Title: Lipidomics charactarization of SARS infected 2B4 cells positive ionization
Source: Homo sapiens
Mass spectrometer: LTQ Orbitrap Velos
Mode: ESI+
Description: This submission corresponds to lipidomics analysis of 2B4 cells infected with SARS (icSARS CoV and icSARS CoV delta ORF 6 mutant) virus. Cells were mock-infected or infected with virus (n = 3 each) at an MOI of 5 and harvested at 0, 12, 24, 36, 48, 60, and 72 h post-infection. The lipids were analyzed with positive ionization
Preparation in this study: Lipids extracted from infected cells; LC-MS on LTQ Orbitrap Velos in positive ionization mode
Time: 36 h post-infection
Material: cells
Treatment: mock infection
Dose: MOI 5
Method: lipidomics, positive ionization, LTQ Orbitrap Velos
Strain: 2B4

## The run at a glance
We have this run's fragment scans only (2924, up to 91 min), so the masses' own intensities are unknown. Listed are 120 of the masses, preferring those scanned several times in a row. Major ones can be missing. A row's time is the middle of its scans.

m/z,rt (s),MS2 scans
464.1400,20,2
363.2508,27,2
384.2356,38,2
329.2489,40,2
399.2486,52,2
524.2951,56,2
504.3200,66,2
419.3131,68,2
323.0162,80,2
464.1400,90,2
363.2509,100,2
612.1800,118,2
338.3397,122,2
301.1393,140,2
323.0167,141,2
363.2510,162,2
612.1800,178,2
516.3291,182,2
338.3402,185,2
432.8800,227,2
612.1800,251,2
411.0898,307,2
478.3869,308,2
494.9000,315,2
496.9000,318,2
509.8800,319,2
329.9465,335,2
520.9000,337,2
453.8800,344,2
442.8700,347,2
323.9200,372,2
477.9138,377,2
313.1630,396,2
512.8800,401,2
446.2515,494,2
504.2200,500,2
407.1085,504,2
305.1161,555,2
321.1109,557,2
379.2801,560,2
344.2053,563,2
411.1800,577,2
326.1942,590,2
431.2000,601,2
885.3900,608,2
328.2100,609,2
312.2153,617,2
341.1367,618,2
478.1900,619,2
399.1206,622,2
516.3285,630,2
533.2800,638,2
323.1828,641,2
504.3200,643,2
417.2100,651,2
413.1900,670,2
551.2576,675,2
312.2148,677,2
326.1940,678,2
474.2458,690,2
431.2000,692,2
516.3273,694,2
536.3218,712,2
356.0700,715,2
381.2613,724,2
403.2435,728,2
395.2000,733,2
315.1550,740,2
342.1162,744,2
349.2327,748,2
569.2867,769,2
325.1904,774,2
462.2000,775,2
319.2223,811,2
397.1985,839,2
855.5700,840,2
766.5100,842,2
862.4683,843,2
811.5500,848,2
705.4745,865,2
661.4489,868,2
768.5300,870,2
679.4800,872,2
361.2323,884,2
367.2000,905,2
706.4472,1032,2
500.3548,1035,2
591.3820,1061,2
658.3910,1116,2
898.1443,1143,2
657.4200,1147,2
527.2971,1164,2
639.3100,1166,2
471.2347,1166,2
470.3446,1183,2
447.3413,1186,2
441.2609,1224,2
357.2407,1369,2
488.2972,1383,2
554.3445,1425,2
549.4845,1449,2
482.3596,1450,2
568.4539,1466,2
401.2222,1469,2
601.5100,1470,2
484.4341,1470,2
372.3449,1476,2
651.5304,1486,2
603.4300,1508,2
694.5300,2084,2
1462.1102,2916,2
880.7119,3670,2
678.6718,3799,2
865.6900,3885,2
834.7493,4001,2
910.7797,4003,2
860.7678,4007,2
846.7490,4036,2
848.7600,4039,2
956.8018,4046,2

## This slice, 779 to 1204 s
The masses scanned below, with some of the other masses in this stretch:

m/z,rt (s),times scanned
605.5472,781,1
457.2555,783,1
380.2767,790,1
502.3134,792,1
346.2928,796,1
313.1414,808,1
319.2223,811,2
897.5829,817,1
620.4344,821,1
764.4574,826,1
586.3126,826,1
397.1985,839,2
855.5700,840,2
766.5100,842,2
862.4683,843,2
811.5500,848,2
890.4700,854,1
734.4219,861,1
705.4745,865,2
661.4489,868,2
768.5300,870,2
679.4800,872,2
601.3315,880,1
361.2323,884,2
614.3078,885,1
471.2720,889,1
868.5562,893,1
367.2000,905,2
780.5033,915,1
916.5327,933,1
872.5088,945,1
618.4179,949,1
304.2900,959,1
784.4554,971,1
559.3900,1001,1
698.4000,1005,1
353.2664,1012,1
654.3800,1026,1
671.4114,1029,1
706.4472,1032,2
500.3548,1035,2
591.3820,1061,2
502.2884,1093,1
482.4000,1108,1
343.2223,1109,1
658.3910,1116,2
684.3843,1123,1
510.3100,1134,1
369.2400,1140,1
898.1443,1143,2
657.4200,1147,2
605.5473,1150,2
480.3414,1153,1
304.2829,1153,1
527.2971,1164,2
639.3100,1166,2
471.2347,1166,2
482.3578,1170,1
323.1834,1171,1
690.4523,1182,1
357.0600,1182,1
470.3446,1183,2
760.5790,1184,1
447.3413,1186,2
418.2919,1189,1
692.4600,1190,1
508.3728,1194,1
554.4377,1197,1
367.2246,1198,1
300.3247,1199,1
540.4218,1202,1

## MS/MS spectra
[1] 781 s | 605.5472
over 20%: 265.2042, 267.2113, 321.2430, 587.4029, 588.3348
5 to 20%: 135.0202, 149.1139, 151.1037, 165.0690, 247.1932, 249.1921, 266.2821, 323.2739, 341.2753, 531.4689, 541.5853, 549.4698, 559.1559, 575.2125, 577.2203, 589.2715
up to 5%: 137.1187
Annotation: Ion formula C39H73O4+; adduct and structure open. A better scan would help confirm this.

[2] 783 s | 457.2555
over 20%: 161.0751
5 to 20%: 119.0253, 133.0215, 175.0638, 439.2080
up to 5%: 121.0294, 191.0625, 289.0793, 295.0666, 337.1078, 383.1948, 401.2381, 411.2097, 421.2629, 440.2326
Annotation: Tentative composition C27H37O6+. A better scan would help confirm this. Some main peaks are unassigned, so the spectrum may be mixed.

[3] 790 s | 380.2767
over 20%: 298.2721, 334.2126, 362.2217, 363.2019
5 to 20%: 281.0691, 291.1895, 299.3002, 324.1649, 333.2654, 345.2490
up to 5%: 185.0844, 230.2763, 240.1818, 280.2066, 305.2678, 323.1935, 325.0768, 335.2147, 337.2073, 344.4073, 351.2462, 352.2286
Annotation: Tentative composition C22H38NO4+.
Fragment ions:
- m/z 298.2721 C18H36NO2+
- m/z 334.2126 C20H30O4+•

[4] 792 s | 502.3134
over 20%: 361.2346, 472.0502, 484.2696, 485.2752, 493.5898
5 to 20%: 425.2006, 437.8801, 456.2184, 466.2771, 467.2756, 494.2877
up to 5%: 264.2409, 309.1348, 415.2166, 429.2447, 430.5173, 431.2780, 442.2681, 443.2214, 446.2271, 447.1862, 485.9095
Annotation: Tentative composition C29H44NO6+. A better scan would help confirm this.

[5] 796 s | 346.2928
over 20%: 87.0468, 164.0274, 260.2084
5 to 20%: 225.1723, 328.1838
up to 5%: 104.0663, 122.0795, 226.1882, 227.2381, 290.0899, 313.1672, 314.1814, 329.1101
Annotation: Ion formula C19H40NO4+; adduct and structure open. A better scan would help confirm this. Some main peaks are unassigned, so the spectrum may be mixed.

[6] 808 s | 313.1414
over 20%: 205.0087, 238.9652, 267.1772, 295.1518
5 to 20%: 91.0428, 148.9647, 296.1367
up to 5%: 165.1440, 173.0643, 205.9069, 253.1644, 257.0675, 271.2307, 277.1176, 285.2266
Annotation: Ion formula C19H21O4+; adduct and structure open. A better scan would help confirm this. Some main peaks are unassigned, so the spectrum may be mixed.

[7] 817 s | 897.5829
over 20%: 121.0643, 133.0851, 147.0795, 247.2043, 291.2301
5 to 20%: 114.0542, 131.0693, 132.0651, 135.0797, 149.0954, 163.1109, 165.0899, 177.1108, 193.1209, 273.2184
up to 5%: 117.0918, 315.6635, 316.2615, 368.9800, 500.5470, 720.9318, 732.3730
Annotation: By mass alone: 132.0651 C5H10NO3+, 114.0542 C5H8NO2+.

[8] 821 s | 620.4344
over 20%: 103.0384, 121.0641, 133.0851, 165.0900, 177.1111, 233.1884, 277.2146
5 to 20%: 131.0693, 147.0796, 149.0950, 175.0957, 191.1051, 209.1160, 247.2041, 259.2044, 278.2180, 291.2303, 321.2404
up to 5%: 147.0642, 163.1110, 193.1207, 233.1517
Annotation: Ion C32H62NO10+, likely [M+NH4]+ of C32H58O10; structure open. Class: Benzene and substituted derivatives.
Fragment ions:
- m/z 103.0384 C4H7O3+
- m/z 121.0641 C8H9O+
- m/z 131.0693 C6H11O3+
- m/z 133.0851 C6H13O3+
- m/z 147.0796 C10H11O+
- m/z 149.0950 C10H13O+
- m/z 163.1110 C11H15O+
- m/z 165.0900 C10H13O2+
- m/z 175.0957 C8H15O4+
- m/z 177.1111 C8H17O4+
- m/z 191.1051 C12H15O2+
- m/z 193.1207 C12H17O2+
- m/z 209.1160 C12H17O3+
- m/z 233.1517 C15H21O2+
- m/z 233.1884 C16H25O+
- m/z 247.2041 C17H27O+
- m/z 259.2044 C18H27O+
- m/z 277.2146 C18H29O2+
- m/z 291.2303 C19H31O2+
- m/z 321.2404 C20H33O3+
Ranked candidates for C32H58O10 [M+NH4]+:
- 0.44 Igepal CA, CC(C)(C)CC(C)(C)c1ccc(OCCOCCOCCOCCOCCOCCOCCOCCOCCO)cc1
- 0.14 CCCCCCCCc1ccc(OCCOCCOCCOCCOCCOCCOCCOCCOCCO)cc1
- 0.42 none of these

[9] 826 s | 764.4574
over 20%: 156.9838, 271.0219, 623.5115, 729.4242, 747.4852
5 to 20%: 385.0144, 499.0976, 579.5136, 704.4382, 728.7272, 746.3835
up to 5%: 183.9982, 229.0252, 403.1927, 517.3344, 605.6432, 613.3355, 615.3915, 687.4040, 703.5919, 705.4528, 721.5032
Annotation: Neutral losses: H2O + NH3 to 729.4242, C2H4O2 to 704.4382.

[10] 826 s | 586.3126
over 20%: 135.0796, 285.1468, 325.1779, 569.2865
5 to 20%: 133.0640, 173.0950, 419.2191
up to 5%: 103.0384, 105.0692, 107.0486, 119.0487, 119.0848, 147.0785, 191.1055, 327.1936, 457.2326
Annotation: Tentatively CC(C)(c1ccc(O)cc1)c1ccc(OCC(O)COc2ccc(C(C)(C)c3ccc(OCC4CO4)cc3)cc2)cc1 or a related isomer (C36H40O6, [M+NH4]+). Class: Benzene and substituted derivatives.
Fragment ions:
- m/z 103.0384 C4H7O3+
- m/z 133.0640 C9H9O+
- m/z 135.0796 C9H11O+
- m/z 173.0950 C12H13O+
- m/z 191.1055 C12H15O2+
- m/z 285.1468 C18H21O3+
- m/z 325.1779 C21H25O3+
- m/z 419.2191 C27H31O4+
- m/z 569.2865 C36H41O6+
Ranked candidates for C36H40O6 [M+NH4]+:
- 0.22 CC(C)(c1ccc(O)cc1)c1ccc(OCC(O)COc2ccc(C(C)(C)c3ccc(OCC4CO4)cc3)cc2)cc1
- 0.22 CC1(C)c2ccc(cc2)OCC(O)COc2ccc(cc2)C(C)(C)c2ccc(cc2)OCC(O)COc2ccc1cc2
- 0.56 none of these

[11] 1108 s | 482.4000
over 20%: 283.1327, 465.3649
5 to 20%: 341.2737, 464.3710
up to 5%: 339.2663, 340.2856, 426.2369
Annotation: Tentative composition C25H56NO7+. A better scan would help confirm this.

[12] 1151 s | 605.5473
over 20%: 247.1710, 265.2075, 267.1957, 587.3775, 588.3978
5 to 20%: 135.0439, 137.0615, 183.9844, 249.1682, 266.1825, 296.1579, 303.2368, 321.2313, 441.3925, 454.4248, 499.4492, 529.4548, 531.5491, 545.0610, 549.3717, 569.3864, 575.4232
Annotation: Tentative composition C39H73O4+.

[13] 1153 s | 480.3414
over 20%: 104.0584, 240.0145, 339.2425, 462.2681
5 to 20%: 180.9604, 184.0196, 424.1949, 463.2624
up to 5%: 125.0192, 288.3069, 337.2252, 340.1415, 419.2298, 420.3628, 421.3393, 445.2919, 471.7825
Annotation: Ion formula C24H51NO6P+; adduct and structure open. A better scan would help confirm this. Some main peaks are unassigned, so the spectrum may be mixed.

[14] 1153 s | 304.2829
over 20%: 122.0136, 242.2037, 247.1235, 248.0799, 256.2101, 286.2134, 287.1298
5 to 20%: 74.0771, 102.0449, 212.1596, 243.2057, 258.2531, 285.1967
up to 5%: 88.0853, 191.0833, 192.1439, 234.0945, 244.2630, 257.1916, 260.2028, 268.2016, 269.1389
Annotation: Tentative composition C17H38NO3+. Some main peaks are unassigned, so the spectrum may be mixed.

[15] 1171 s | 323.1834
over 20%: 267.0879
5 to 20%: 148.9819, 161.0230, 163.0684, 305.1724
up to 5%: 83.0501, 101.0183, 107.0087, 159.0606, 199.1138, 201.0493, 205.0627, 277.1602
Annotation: Tentative composition C18H27O5+. A better scan would help confirm this. Some main peaks are unassigned, so the spectrum may be mixed.

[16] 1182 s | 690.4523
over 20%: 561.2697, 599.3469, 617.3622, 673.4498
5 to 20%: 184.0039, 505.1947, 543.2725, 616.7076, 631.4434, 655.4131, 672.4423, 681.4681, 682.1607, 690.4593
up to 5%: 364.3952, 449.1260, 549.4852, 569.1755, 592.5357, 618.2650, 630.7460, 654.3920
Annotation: Neutral losses: H2O to 672.4423, H2O + NH3 to 655.4131.

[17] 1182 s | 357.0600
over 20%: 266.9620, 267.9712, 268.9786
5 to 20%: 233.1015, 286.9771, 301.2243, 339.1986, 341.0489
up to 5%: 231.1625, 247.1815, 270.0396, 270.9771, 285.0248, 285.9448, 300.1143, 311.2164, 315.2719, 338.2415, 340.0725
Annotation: Reads as inorganic or metal-containing ion.

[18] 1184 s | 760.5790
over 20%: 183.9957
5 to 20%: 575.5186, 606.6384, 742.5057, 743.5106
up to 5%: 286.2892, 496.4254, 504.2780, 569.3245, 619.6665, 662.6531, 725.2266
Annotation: Tentative composition C42H83NO8P+. A better scan would help confirm this.

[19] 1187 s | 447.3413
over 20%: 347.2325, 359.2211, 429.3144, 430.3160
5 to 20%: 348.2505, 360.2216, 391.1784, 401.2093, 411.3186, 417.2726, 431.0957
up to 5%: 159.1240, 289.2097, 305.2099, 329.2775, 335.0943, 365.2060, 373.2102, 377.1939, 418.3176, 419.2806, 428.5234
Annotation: Tentative composition C26H48NaO4+. A better scan would help confirm this. Some main peaks are unassigned, so the spectrum may be mixed.

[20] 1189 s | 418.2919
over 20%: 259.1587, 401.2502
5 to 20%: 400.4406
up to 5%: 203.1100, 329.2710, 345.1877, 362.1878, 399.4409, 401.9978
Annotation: Tentative composition C25H40NO4+. A better scan would help confirm this. Some main peaks are unassigned, so the spectrum may be mixed.

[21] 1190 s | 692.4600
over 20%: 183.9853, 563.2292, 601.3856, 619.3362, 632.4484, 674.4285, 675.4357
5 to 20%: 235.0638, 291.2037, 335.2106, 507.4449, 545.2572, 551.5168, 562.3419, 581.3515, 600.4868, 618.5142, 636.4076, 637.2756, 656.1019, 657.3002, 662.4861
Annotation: Tentative composition C41H62N3O6+. A better scan would help confirm this.
Fragment ions:
- m/z 291.2037 C17H27N2O2+
- m/z 335.2106 C22H27N2O+
- m/z 562.3419 C39H46O3+•
- m/z 601.3856 C39H53O5+
- m/z 632.4484 C40H60N2O4+•
- m/z 674.4285 C41H58N2O6+•
- m/z 675.4357 C41H59N2O6+

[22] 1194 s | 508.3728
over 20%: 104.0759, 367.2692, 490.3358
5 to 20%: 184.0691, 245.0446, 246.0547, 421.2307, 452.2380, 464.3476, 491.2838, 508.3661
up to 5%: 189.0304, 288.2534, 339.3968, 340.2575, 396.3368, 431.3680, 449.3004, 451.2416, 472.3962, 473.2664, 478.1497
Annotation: Tentative composition C26H55NO6P+. Some main peaks are unassigned, so the spectrum may be mixed.

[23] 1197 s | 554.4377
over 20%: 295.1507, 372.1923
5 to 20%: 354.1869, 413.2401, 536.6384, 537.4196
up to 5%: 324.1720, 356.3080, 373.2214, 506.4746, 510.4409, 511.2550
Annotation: Tentative composition C32H60NO6+. A better scan would help confirm this. Some main peaks are unassigned, so the spectrum may be mixed.

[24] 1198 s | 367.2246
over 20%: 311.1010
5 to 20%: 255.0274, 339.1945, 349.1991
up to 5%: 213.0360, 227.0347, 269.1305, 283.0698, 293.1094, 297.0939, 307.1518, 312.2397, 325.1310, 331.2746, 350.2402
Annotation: Tentative composition C24H31O3+. Another ion of the same compound would help confirm this. Some main peaks are unassigned, so the spectrum may be mixed.

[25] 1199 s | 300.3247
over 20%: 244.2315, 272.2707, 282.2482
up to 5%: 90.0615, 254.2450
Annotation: Ion formula C19H42NO+; adduct and structure open. A better scan would help confirm this.

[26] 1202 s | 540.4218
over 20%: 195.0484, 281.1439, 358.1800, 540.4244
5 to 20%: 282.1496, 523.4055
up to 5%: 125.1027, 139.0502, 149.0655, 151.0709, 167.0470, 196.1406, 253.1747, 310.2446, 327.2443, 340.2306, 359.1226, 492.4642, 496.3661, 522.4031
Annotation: Tentative composition C31H58NO6+. A better scan would help confirm this. Some main peaks are unassigned, so the spectrum may be mixed.

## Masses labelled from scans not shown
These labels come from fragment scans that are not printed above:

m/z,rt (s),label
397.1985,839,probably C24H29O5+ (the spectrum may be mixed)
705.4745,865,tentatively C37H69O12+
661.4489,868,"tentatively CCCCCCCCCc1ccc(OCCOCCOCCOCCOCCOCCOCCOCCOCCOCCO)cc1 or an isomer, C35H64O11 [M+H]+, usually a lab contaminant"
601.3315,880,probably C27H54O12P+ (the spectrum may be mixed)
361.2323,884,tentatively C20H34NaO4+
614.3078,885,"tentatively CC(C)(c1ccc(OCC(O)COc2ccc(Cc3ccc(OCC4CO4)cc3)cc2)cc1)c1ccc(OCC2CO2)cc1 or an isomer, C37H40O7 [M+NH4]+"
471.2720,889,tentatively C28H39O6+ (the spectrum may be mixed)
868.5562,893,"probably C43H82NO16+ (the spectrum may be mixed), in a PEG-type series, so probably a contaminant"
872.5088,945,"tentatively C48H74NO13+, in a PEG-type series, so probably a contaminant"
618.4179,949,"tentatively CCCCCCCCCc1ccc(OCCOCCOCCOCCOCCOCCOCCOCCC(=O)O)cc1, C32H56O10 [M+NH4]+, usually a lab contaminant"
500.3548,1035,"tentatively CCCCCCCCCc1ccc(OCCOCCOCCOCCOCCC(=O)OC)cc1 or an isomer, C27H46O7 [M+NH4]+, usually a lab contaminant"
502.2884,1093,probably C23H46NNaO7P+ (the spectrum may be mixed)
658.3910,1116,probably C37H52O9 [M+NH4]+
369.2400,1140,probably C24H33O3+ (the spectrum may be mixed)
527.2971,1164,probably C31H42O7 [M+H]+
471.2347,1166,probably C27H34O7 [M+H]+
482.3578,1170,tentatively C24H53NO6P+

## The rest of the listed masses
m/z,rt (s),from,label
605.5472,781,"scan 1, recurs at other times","probably C39H73O4+ (perhaps background, or a peak's tail)"
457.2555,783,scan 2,tentatively C27H37O6+ (the spectrum may be mixed)
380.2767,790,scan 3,tentatively C22H38NO4+
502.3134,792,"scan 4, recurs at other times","tentatively C29H44NO6+ (perhaps background, or a peak's tail)"
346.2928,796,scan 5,probably C19H40NO4+ (the spectrum may be mixed)
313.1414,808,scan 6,probably C19H21O4+ (the spectrum may be mixed)
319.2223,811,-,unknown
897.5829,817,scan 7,unknown
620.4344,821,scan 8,probably C32H58O10 [M+NH4]+
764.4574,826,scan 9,unknown
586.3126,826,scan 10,"tentatively CC(C)(c1ccc(O)cc1)c1ccc(OCC(O)COc2ccc(C(C)(C)c3ccc(OCC4CO4)cc3)cc2)cc1 or an isomer, C36H40O6 [M+NH4]+, usually a lab contaminant"
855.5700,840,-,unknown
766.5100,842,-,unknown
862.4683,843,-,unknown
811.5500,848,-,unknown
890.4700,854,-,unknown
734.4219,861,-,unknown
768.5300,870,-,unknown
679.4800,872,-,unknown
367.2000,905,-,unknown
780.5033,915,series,"likely a PEG-type polymer or detergent, in a series 44.026 Da apart in neutral mass"
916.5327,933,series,"likely a PEG-type polymer or detergent, in a series 44.026 Da apart in neutral mass"
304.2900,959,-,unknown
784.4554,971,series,"likely a PEG-type polymer or detergent, in a series 44.026 Da apart in neutral mass"
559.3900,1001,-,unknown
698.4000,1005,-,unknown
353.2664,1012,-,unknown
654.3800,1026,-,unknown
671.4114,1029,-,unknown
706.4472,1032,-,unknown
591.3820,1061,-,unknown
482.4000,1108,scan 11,tentatively C25H56NO7+
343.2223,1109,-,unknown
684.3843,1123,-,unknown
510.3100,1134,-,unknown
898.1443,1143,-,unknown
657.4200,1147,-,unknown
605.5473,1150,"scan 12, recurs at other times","tentatively C39H73O4+ (perhaps background, or a peak's tail)"
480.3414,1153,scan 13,probably C24H51NO6P+ (the spectrum may be mixed)
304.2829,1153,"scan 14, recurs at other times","tentatively C17H38NO3+ (the spectrum may be mixed) (perhaps background, or a peak's tail)"
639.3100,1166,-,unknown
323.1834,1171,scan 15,tentatively C18H27O5+ (the spectrum may be mixed)
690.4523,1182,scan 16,unknown
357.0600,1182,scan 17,probably an inorganic or metal-containing ion
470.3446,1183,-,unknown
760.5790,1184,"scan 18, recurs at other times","tentatively C42H83NO8P+ (perhaps background, or a peak's tail)"
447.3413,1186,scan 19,tentatively C26H48NaO4+ (the spectrum may be mixed)
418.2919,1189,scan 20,tentatively C25H40NO4+ (the spectrum may be mixed)
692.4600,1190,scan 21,tentatively C41H62N3O6+
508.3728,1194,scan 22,tentatively C26H55NO6P+ (the spectrum may be mixed)
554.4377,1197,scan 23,tentatively C32H60NO6+ (the spectrum may be mixed)
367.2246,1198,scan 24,tentatively C24H31O3+ (the spectrum may be mixed)
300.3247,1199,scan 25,probably C19H42NO+
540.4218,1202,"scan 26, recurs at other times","tentatively C31H58NO6+ (the spectrum may be mixed) (perhaps background, or a peak's tail)"